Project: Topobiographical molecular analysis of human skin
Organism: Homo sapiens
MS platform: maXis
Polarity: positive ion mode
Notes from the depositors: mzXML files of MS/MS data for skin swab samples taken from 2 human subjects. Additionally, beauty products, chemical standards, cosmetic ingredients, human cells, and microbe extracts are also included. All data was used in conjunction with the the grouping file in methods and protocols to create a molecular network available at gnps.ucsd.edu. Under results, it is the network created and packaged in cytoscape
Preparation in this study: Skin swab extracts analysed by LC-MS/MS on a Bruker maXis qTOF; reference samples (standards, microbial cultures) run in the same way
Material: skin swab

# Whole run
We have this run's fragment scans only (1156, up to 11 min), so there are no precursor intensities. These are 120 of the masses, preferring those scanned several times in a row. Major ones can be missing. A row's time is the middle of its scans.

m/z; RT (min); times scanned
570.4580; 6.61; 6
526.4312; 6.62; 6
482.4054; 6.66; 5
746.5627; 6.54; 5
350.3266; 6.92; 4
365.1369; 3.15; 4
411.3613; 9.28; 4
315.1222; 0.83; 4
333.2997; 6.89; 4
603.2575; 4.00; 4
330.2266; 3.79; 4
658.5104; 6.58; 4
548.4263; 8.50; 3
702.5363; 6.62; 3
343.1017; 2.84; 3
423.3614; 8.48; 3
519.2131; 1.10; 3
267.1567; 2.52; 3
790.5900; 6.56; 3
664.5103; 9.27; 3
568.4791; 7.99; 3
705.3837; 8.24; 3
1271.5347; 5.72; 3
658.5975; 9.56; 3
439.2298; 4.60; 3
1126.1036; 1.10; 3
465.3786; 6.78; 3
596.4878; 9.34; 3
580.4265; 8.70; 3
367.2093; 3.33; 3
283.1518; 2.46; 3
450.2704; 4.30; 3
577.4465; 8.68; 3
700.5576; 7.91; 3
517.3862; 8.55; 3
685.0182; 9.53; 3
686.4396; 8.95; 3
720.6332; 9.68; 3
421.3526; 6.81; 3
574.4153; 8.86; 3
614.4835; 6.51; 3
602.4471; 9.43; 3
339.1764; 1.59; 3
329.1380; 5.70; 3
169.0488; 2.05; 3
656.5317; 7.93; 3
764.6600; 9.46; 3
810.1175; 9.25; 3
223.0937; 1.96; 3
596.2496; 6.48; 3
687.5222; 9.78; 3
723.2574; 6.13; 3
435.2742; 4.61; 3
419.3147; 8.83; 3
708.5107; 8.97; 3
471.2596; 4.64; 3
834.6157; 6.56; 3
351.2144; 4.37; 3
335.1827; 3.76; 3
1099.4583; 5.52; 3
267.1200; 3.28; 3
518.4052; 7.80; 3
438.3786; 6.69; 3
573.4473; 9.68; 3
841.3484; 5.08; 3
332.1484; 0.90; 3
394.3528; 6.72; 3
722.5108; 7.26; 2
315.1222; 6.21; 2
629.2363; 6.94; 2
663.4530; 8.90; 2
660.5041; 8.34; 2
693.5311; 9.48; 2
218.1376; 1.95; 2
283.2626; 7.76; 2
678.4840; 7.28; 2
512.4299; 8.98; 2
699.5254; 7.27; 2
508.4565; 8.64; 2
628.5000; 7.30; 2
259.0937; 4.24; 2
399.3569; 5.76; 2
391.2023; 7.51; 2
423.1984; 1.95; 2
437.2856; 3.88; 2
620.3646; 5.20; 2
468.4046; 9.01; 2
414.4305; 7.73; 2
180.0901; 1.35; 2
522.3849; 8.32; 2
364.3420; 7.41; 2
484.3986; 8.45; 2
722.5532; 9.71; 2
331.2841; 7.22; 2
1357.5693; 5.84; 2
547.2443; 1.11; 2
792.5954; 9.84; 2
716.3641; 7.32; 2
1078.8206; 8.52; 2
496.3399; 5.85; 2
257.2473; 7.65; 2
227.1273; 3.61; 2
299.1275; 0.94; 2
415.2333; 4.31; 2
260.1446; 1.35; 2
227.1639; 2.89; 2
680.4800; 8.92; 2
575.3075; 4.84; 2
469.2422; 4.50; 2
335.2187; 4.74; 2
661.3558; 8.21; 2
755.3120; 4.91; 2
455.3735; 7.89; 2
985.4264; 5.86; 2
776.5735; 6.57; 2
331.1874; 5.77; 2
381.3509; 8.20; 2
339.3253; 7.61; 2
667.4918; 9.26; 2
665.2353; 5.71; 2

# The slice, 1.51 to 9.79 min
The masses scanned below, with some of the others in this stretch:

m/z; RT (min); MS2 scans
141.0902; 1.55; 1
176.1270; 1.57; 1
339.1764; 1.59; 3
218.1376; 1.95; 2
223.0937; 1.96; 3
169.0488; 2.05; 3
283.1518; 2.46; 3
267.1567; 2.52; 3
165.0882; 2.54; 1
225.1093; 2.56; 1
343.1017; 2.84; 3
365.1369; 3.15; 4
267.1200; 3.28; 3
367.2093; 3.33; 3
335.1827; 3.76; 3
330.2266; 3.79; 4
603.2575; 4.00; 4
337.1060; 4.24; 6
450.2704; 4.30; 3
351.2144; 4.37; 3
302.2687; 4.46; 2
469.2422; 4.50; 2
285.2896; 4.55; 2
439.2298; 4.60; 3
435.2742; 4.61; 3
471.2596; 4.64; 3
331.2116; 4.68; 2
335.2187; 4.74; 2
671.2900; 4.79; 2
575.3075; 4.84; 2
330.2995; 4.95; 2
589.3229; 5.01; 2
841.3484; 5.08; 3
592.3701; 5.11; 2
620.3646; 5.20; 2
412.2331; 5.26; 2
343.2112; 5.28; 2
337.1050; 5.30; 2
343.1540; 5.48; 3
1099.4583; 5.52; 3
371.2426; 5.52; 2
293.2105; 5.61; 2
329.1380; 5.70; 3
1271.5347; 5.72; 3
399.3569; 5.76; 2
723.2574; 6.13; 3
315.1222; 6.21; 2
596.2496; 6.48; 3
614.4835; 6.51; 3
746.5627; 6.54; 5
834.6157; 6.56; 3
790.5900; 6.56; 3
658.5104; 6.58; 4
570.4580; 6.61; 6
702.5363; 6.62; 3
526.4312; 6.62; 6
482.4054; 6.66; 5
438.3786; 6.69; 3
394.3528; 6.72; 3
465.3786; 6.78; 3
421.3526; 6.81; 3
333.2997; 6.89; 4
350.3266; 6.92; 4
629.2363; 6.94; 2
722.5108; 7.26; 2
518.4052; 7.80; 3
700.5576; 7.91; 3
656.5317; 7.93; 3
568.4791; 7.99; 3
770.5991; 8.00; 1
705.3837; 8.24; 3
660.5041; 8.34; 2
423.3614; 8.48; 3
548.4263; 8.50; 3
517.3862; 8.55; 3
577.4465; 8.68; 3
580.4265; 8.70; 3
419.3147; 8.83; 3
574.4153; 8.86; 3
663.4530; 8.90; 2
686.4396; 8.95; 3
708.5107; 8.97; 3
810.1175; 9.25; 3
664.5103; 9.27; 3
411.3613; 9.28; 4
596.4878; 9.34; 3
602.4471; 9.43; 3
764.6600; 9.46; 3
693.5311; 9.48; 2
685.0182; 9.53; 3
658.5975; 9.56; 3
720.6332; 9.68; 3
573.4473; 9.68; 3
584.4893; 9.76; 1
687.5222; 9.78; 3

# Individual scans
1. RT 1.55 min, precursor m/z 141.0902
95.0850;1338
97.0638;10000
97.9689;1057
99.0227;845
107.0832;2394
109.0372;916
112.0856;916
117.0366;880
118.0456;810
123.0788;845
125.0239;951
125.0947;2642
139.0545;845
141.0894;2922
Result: Ion formula probably C8H13O2+. (p = 0.88).
Peak assignments:
m/z 141.0894 C8H13O2+ (precursor)
m/z 123.0788 C8H11O+ loss of H2O
m/z 97.0638 C6H9O+ loss of C2H4O
m/z 95.0850 C7H11+ loss of CH2O2

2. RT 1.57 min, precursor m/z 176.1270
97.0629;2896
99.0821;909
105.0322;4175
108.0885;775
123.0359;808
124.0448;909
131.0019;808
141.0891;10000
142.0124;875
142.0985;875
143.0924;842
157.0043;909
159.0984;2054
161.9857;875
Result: Ion formula probably C8H18NO3+. This scan alone may not settle the call. (p = 0.77).
Peak assignments:
m/z 141.0891 C8H13O2+ loss of H2O + NH3
m/z 97.0629 C6H9O+

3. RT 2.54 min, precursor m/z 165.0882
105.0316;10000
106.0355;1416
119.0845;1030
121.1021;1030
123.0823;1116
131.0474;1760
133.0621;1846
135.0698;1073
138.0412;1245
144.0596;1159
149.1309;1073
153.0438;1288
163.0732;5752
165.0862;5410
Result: Ion formula probably C8H14NaO2+.

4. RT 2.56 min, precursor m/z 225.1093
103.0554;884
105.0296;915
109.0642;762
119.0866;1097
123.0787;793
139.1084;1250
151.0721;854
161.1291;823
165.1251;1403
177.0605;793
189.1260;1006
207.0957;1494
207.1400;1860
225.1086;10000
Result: Ion formula probably C12H17O4+. The call may need more than this one scan.

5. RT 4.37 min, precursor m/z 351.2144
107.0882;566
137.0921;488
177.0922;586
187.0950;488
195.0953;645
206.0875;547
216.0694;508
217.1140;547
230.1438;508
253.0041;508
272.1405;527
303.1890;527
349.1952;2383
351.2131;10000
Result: Ion formula probably C18H32NaO5+. Another ion of the same compound would help confirm this.

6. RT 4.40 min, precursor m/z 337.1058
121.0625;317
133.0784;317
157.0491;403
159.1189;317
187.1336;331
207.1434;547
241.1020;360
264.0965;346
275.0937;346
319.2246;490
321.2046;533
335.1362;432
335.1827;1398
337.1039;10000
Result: Ion formula probably C18H18NaO5+. Another ion of the same compound would help confirm this.

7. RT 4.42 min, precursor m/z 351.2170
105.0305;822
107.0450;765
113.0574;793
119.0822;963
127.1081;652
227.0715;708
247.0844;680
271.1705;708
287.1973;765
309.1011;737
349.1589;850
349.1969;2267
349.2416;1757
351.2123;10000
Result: Ion formula probably C18H32NaO5+. Another ion of the same compound would help confirm this.

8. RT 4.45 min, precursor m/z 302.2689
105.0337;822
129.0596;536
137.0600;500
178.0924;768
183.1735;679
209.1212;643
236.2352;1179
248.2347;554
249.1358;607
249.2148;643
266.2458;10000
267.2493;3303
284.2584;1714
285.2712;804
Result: Ion formula probably C17H36NO3+. (p = 0.63).
Peak assignments:
m/z 284.2584 C17H34NO2+ loss of H2O
m/z 266.2458 C17H32NO+ loss of 2 H2O
m/z 248.2347 C17H30N+ loss of 3 H2O
m/z 236.2352 C16H30N+
m/z 183.1735 C12H23O+

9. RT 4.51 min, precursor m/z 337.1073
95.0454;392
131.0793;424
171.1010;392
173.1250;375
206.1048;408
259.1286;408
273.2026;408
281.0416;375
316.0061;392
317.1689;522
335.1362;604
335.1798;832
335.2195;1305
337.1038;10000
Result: Ion formula probably C18H18NaO5+. Another ion of the same compound would help confirm this.

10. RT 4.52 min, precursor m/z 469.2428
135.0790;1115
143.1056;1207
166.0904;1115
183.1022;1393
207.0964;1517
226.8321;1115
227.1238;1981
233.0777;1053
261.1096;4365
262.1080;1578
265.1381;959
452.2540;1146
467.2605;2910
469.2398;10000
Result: Ion formula probably C22H38NaO9+.
Peak assignments:
m/z 469.2398 C22H38NaO9+ (precursor)
m/z 265.1381 C13H22NaO4+
m/z 261.1096 C13H18NaO4+
m/z 207.0964 C10H16NaO3+
m/z 183.1022 C10H15O3+
m/z 143.1056 C8H15O2+

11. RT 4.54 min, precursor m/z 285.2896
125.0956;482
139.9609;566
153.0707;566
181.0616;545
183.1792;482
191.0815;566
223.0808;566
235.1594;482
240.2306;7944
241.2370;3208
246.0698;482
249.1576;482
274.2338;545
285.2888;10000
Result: Ion formula probably C17H37N2O+. This scan alone may not settle the call. (p = 0.70).
Structure candidates for C17H36N2O [M+H]+, most likely first:
N-[2-(dimethylamino)ethyl]tridecanamide, CCCCCCCCCCCCC(=O)NCCN(C)C, p=9%
N-[3-(Dimethylamino)propyl]dodecanamide, CCCCCCCCCCCC(=O)NCCCN(C)C, p=8%
N-[3-(ethylamino)propyl]dodecanamide, CCCCCCCCCCCC(=O)NCCCNCC, p=4%
something else, p=79%
Peak assignments:
m/z 285.2888 C17H37N2O+ (precursor)
m/z 240.2306 C15H30NO+ loss of C2H7N
m/z 125.0956 C8H13O+

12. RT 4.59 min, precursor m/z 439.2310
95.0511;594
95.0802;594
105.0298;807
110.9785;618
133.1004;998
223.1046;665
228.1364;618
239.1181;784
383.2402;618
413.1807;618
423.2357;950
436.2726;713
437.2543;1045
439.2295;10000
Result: Ion formula probably C21H36NaO8+. Another ion of the same compound would help confirm this.

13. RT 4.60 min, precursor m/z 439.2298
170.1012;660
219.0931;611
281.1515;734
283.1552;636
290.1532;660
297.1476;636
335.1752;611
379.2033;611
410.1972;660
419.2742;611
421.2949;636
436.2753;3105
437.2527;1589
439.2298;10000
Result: Ion formula probably C21H36NaO8+. Another ion of the same compound would help confirm this.

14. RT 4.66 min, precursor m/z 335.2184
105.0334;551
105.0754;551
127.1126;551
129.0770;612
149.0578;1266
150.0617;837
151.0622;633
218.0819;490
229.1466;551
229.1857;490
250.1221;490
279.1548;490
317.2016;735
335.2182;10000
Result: Ion formula probably C20H31O4+. This scan alone may not settle the call.

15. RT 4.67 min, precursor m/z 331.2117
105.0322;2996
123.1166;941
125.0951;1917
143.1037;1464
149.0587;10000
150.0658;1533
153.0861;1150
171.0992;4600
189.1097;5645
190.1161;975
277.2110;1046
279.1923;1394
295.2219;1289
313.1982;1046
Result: Ion formula probably C17H31O6+. This scan alone may not settle the call. (p = 0.60).
Peak assignments:
m/z 313.1982 C17H29O5+ loss of H2O
m/z 189.1097 C9H17O4+
m/z 171.0992 C9H15O3+
m/z 149.0587 C9H9O2+
m/z 125.0951 C8H13O+
m/z 123.1166 C9H15+
m/z 105.0322 C7H5O+

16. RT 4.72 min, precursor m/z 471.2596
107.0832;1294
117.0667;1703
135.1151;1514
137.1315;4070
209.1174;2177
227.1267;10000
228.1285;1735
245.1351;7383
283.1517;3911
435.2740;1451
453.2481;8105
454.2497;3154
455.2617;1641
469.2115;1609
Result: Ion formula probably C24H39O9+. (p = 0.61).
Peak assignments:
m/z 453.2481 C24H37O8+ loss of H2O
m/z 283.1517 C15H23O5+
m/z 245.1351 C12H21O5+
m/z 227.1267 C12H19O4+
m/z 209.1174 C12H17O3+
m/z 137.1315 C10H17+
m/z 135.1151 C10H15+
m/z 107.0832 C8H11+

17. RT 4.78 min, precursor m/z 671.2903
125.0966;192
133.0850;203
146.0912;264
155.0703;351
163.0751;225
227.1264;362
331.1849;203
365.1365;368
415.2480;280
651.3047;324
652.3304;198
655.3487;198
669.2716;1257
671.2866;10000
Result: Ion C30H48NaO15+, likely [M+Na]+ of C30H48O15; structure open. (p = 0.86). Class: Carboxylic acids and derivatives. Another ion of the same compound would help confirm this.
Peak assignments:
m/z 671.2866 C30H48NaO15+ (precursor)
m/z 163.0751 C10H11O2+
m/z 155.0703 C8H11O3+
m/z 133.0850 C6H13O3+
m/z 125.0966 C8H13O+

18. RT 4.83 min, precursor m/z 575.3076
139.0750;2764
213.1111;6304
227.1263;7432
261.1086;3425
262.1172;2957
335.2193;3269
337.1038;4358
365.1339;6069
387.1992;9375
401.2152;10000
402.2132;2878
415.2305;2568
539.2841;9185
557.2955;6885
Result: Ion formula probably C28H47O12+.
Peak assignments:
m/z 557.2955 C28H45O11+ loss of H2O
m/z 539.2841 C28H43O10+ loss of 2 H2O
m/z 415.2305 C21H35O8+
m/z 401.2152 C20H33O8+
m/z 387.1992 C19H31O8+
m/z 335.2193 C20H31O4+
m/z 261.1086 C15H17O4+
m/z 227.1263 C12H19O4+
m/z 213.1111 C11H17O4+
m/z 139.0750 C8H11O2+

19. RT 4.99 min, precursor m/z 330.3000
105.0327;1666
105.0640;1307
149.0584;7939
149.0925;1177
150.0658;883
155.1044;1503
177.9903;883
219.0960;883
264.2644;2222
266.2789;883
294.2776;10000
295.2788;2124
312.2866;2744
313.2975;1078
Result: Ion formula probably C19H40NO3+. (p = 0.82).
Peak assignments:
m/z 312.2866 C19H38NO2+ loss of H2O
m/z 294.2776 C19H36NO+ loss of 2 H2O
m/z 264.2644 C18H34N+
m/z 155.1044 C9H15O2+

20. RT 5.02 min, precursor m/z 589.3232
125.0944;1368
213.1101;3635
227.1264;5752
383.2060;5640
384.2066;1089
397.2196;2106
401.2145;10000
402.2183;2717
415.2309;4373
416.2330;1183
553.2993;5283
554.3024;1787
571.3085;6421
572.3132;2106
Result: Ion formula probably C29H49O12+.
Peak assignments:
m/z 571.3085 C29H47O11+ loss of H2O
m/z 553.2993 C29H45O10+ loss of 2 H2O
m/z 415.2309 C21H35O8+
m/z 401.2145 C20H33O8+
m/z 397.2196 C21H33O7+
m/z 383.2060 C20H31O7+
m/z 227.1264 C12H19O4+
m/z 213.1101 C11H17O4+
m/z 125.0944 C8H13O+

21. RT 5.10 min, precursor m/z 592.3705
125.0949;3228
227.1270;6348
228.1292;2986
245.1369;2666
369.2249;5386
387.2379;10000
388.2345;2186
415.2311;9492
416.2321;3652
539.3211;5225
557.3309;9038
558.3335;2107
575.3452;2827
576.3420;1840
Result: The ion is C29H54NO11+. This scan alone may not settle the call. (p = 0.94).
Peak assignments:
m/z 575.3452 C29H51O11+ loss of NH3
m/z 557.3309 C29H49O10+ loss of H2O + NH3
m/z 539.3211 C29H47O9+ loss of 2 H2O + NH3
m/z 415.2311 C21H35O8+
m/z 388.2345 C19H34NO7+
m/z 387.2379 C20H35O7+
m/z 369.2249 C20H33O6+
m/z 245.1369 C12H21O5+
m/z 227.1270 C12H19O4+
m/z 125.0949 C8H13O+

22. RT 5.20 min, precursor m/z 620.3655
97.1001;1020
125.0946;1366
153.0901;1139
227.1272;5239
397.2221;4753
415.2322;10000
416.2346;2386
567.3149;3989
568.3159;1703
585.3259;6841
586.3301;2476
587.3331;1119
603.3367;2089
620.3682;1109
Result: Ion formula probably C30H54NO12+.
Peak assignments:
m/z 603.3367 C30H51O12+ loss of NH3
m/z 585.3259 C30H49O11+ loss of H2O + NH3
m/z 567.3149 C30H47O10+ loss of 2 H2O + NH3
m/z 415.2322 C21H35O8+
m/z 397.2221 C21H33O7+
m/z 227.1272 C12H19O4+
m/z 153.0901 C9H13O2+
m/z 125.0946 C8H13O+
m/z 97.1001 C7H13+

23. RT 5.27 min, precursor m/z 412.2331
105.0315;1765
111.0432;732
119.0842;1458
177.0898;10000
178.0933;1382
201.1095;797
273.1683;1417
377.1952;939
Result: Ion C21H34NO7+, likely [M+NH4]+ of C21H30O7; structure open. (p = 0.85).
Peak assignments:
m/z 377.1952 C21H29O6+ loss of H2O + NH3
m/z 273.1683 C14H25O5+
m/z 201.1095 C10H17O4+
m/z 177.0898 C11H13O2+
m/z 119.0842 C9H11+
m/z 111.0432 C6H7O2+
m/z 105.0315 C7H5O+

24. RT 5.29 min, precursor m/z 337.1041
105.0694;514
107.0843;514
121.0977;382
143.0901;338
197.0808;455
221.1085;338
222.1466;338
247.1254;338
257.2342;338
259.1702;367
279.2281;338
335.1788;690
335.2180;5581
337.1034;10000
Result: Ion formula probably C18H18NaO5+. Another ion of the same compound would help confirm this.

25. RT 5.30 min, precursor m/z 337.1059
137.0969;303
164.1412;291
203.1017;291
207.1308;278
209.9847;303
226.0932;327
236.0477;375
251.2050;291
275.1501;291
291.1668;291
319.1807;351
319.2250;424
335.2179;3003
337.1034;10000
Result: Ion formula probably C18H18NaO5+. Another ion of the same compound would help confirm this.

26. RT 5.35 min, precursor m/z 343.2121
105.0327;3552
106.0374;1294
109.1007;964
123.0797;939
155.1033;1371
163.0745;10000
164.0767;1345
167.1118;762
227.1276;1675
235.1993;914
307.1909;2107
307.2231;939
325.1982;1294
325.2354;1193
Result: Ion formula probably C18H31O6+. (p = 0.54).
Peak assignments:
m/z 325.1982 C18H29O5+ loss of H2O
m/z 307.1909 C18H27O4+ loss of 2 H2O
m/z 227.1276 C12H19O4+
m/z 163.0745 C10H11O2+
m/z 123.0797 C8H11O+
m/z 109.1007 C8H13+
m/z 105.0327 C7H5O+

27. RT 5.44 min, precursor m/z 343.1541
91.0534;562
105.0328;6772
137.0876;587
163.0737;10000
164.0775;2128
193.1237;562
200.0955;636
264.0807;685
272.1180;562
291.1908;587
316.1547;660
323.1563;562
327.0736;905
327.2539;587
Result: Tentatively Di(propylene glycol) dibenzoate, CC(COCC(C)OC(=O)c1ccccc1)OC(=O)c1ccccc1 or a related isomer (C20H22O5, [M+H]+). (p = 0.64).
Structure candidates for C20H22O5 [M+H]+, most likely first:
Di(propylene glycol) dibenzoate, CC(COCC(C)OC(=O)c1ccccc1)OC(=O)c1ccccc1, p=43%
2-(2-benzoyloxypropoxy)propyl benzoate, CC(COC(=O)c1ccccc1)OCC(C)OC(=O)c1ccccc1, p=22%
3-(3-benzoyloxypropoxy)propyl benzoate, O=C(OCCCOCCCOC(=O)c1ccccc1)c1ccccc1, p=9%
3-(2-benzoyloxypropoxy)propyl benzoate, CC(COCCCOC(=O)c1ccccc1)OC(=O)c1ccccc1, p=3%
something else, p=23%
Peak assignments:
m/z 163.0737 C10H11O2+
m/z 105.0328 C7H5O+
m/z 91.0534 C7H7+

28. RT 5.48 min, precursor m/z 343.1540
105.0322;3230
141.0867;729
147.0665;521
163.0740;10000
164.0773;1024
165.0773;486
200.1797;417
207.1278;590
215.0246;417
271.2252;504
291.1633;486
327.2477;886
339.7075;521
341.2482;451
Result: Tentatively Di(propylene glycol) dibenzoate, CC(COCC(C)OC(=O)c1ccccc1)OC(=O)c1ccccc1 (C20H22O5, [M+H]+). (p = 0.52).
Structure candidates for C20H22O5 [M+H]+, most likely first:
Di(propylene glycol) dibenzoate, CC(COCC(C)OC(=O)c1ccccc1)OC(=O)c1ccccc1, p=52%
2-(2-benzoyloxypropoxy)propyl benzoate, CC(COC(=O)c1ccccc1)OCC(C)OC(=O)c1ccccc1, p=8%
3-(3-benzoyloxypropoxy)propyl benzoate, O=C(OCCCOCCCOC(=O)c1ccccc1)c1ccccc1, p=5%
something else, p=35%
Peak assignments:
m/z 163.0740 C10H11O2+
m/z 105.0322 C7H5O+

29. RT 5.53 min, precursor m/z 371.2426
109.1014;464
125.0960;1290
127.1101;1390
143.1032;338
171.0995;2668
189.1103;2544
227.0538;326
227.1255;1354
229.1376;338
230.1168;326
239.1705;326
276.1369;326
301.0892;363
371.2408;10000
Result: Ion formula probably C20H35O6+. This scan alone may not settle the call. (p = 0.69).
Peak assignments:
m/z 371.2408 C20H35O6+ (precursor)
m/z 227.1255 C12H19O4+
m/z 189.1103 C9H17O4+
m/z 171.0995 C9H15O3+
m/z 127.1101 C8H15O+
m/z 125.0960 C8H13O+
m/z 109.1014 C8H13+

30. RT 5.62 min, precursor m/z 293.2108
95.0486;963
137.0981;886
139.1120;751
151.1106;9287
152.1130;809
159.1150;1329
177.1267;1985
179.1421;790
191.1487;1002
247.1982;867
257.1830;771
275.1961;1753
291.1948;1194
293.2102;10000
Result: Ion formula probably C18H29O3+. (p = 0.81).
Structure candidates for C18H28O3 [M+H]+, most likely first:
Mueggelone, CCC=CCC1OC1C=CC1CCCCCCCC(=O)O1, p=14%
12,13(S)-EOTrE, CCC=CCC1OC1=CC=CCCCCCCCC(=O)O, p=8%
something else, p=78%
Peak assignments:
m/z 293.2102 C18H29O3+ (precursor)
m/z 275.1961 C18H27O2+ loss of H2O
m/z 179.1421 C12H19O+
m/z 177.1267 C12H17O+
m/z 159.1150 C12H15+
m/z 151.1106 C10H15O+
m/z 139.1120 C9H15O+
m/z 95.0486 C6H7O+

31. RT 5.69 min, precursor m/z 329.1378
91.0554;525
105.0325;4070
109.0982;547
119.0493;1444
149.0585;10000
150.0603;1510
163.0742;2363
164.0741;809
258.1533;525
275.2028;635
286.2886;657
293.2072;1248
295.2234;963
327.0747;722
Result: Ion C19H21O5+, likely [M+H]+ of C19H20O5; structure open. (p = 0.83).
Peak assignments:
m/z 163.0742 C10H11O2+
m/z 149.0585 C9H9O2+
m/z 119.0493 C8H7O+
m/z 105.0325 C7H5O+
m/z 91.0554 C7H7+

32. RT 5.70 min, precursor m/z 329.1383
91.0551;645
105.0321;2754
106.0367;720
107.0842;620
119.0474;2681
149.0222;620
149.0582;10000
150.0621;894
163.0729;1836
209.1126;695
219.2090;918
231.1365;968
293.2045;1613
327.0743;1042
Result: Ion C19H21O5+, likely [M+H]+ of C19H20O5; structure open. (p = 0.82).
Peak assignments:
m/z 231.1365 C15H19O2+ loss of C4H2O3
m/z 163.0729 C10H11O2+
m/z 149.0582 C9H9O2+
m/z 149.0222 C8H5O3+
m/z 119.0474 C8H7O+
m/z 107.0842 C8H11+
m/z 105.0321 C7H5O+
m/z 91.0551 C7H7+

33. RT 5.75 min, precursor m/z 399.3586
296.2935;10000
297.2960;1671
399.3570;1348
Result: Likely pendecamaine, CCCCCCCCCCCCCCCC(=O)NCCC[N+](C)(C)CC(=O)[O-] or a close isomer (C23H46N2O3, [M+H]+). (p = 0.80).
Peak assignments:
m/z 399.3570 C23H47N2O3+ (precursor)
m/z 296.2935 C19H38NO+

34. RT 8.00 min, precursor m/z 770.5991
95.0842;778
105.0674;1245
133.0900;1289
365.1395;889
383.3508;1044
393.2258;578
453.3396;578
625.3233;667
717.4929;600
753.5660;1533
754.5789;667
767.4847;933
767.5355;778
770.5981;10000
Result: Ion formula probably C40H84NO12+. This scan alone may not settle the call.

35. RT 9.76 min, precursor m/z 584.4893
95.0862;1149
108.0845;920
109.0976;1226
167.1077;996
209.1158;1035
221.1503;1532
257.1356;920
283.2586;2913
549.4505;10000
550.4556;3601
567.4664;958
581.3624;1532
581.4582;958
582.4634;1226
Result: Ion formula probably C34H66NO6+. (p = 0.60).
Peak assignments:
m/z 549.4505 C34H61O5+ loss of H2O + NH3
m/z 283.2586 C18H35O2+
m/z 257.1356 C13H21O5+
m/z 221.1503 C14H21O2+
m/z 209.1158 C12H17O3+
m/z 95.0862 C7H11+

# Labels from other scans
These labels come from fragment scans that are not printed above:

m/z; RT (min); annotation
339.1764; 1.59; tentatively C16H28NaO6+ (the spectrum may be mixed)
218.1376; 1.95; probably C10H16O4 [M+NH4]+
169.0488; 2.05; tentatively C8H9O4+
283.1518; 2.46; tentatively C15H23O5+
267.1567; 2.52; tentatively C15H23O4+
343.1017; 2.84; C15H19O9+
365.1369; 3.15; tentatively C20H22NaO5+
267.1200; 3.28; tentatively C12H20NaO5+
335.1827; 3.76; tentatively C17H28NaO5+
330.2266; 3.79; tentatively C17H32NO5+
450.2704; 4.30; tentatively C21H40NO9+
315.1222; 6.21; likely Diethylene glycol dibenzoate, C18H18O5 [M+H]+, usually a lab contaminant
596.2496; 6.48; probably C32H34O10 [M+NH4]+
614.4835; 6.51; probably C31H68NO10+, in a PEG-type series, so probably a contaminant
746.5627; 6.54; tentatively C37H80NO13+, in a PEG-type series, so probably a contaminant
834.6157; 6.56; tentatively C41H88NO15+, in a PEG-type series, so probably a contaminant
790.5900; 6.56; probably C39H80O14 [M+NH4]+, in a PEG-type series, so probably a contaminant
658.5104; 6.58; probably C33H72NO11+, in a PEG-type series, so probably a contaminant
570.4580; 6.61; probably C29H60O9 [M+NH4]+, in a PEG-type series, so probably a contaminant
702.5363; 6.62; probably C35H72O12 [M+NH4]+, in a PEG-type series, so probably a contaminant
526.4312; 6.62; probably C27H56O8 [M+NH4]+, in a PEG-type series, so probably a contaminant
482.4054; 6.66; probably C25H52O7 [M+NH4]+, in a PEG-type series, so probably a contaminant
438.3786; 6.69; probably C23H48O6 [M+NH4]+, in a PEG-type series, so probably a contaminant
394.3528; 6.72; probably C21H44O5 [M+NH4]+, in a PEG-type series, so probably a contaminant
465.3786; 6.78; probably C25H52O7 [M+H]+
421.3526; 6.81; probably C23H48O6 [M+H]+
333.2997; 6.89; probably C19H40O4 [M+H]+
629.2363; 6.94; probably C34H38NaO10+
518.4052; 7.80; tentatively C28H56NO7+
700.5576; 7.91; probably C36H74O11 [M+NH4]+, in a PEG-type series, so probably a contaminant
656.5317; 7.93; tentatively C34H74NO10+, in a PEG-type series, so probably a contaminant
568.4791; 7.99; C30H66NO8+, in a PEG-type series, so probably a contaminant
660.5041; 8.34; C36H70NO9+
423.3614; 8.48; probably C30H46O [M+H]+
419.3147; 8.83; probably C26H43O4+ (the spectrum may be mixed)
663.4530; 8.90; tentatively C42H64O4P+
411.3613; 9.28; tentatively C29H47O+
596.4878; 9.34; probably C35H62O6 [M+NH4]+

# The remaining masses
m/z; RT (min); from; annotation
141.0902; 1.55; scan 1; tentatively C8H13O2+
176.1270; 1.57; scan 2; tentatively C8H18NO3+
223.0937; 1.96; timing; probably [M+Na]+ of the molecule that gives 218.1376 (C10H16O4)
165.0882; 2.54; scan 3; tentatively C8H14NaO2+
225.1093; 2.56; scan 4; tentatively C12H17O4+
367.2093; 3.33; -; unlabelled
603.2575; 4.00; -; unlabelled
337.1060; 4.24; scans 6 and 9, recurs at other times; tentatively C18H18NaO5+ (perhaps background, or a peak's tail)
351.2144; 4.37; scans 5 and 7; tentatively C18H32NaO5+
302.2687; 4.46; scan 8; tentatively C17H36NO3+
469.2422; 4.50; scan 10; tentatively C22H38NaO9+
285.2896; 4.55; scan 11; tentatively C17H37N2O+
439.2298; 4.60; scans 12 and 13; tentatively C21H36NaO8+
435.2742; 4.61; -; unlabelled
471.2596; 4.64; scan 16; tentatively C24H39O9+
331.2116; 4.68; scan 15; tentatively C17H31O6+
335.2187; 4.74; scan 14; tentatively C20H31O4+
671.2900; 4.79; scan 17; probably C30H48O15 [M+Na]+
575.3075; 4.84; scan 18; tentatively C28H47O12+
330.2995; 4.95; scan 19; tentatively C19H40NO3+
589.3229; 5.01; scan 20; tentatively C29H49O12+
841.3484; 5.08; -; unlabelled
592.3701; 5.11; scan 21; probably C29H54NO11+
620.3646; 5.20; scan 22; tentatively C30H54NO12+
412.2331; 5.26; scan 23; probably C21H30O7 [M+NH4]+
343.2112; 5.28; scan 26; tentatively C18H31O6+
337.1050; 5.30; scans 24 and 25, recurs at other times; tentatively C18H18NaO5+ (perhaps background, or a peak's tail)
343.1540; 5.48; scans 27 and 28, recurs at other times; tentatively Di(propylene glycol) dibenzoate or an isomer, C20H22O5 [M+H]+, usually a lab contaminant (perhaps background, or a peak's tail)
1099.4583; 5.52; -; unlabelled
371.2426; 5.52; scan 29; tentatively C20H35O6+
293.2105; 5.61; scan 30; tentatively C18H29O3+
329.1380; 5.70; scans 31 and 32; probably C19H20O5 [M+H]+
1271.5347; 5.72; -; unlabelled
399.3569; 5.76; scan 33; likely pendecamaine or an isomer, C23H46N2O3 [M+H]+, usually a lab contaminant
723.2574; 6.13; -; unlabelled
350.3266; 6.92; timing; probably [M+NH4]+ of the molecule that gives 333.2997 (C19H40O4)
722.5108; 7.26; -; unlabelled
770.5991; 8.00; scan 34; tentatively C40H84NO12+
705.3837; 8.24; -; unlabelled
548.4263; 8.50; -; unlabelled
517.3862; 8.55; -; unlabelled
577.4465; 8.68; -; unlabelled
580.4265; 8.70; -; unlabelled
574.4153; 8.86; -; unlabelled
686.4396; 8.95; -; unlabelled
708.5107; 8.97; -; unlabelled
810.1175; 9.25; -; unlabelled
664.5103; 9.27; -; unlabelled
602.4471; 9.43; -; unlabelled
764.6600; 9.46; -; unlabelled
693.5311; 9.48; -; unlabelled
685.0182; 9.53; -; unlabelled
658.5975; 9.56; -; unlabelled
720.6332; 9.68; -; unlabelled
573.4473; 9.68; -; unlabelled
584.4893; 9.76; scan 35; tentatively C34H66NO6+
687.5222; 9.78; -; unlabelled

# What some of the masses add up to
- At 1.95 min, 2 masses probably come from one molecule, C10H16O4: 218.1376 [M+NH4]+ and 223.0937 [M+Na]+.
- At 6.89 min, 2 masses probably come from one molecule, C19H40O4: 333.2997 [M+H]+ and 350.3266 [M+NH4]+.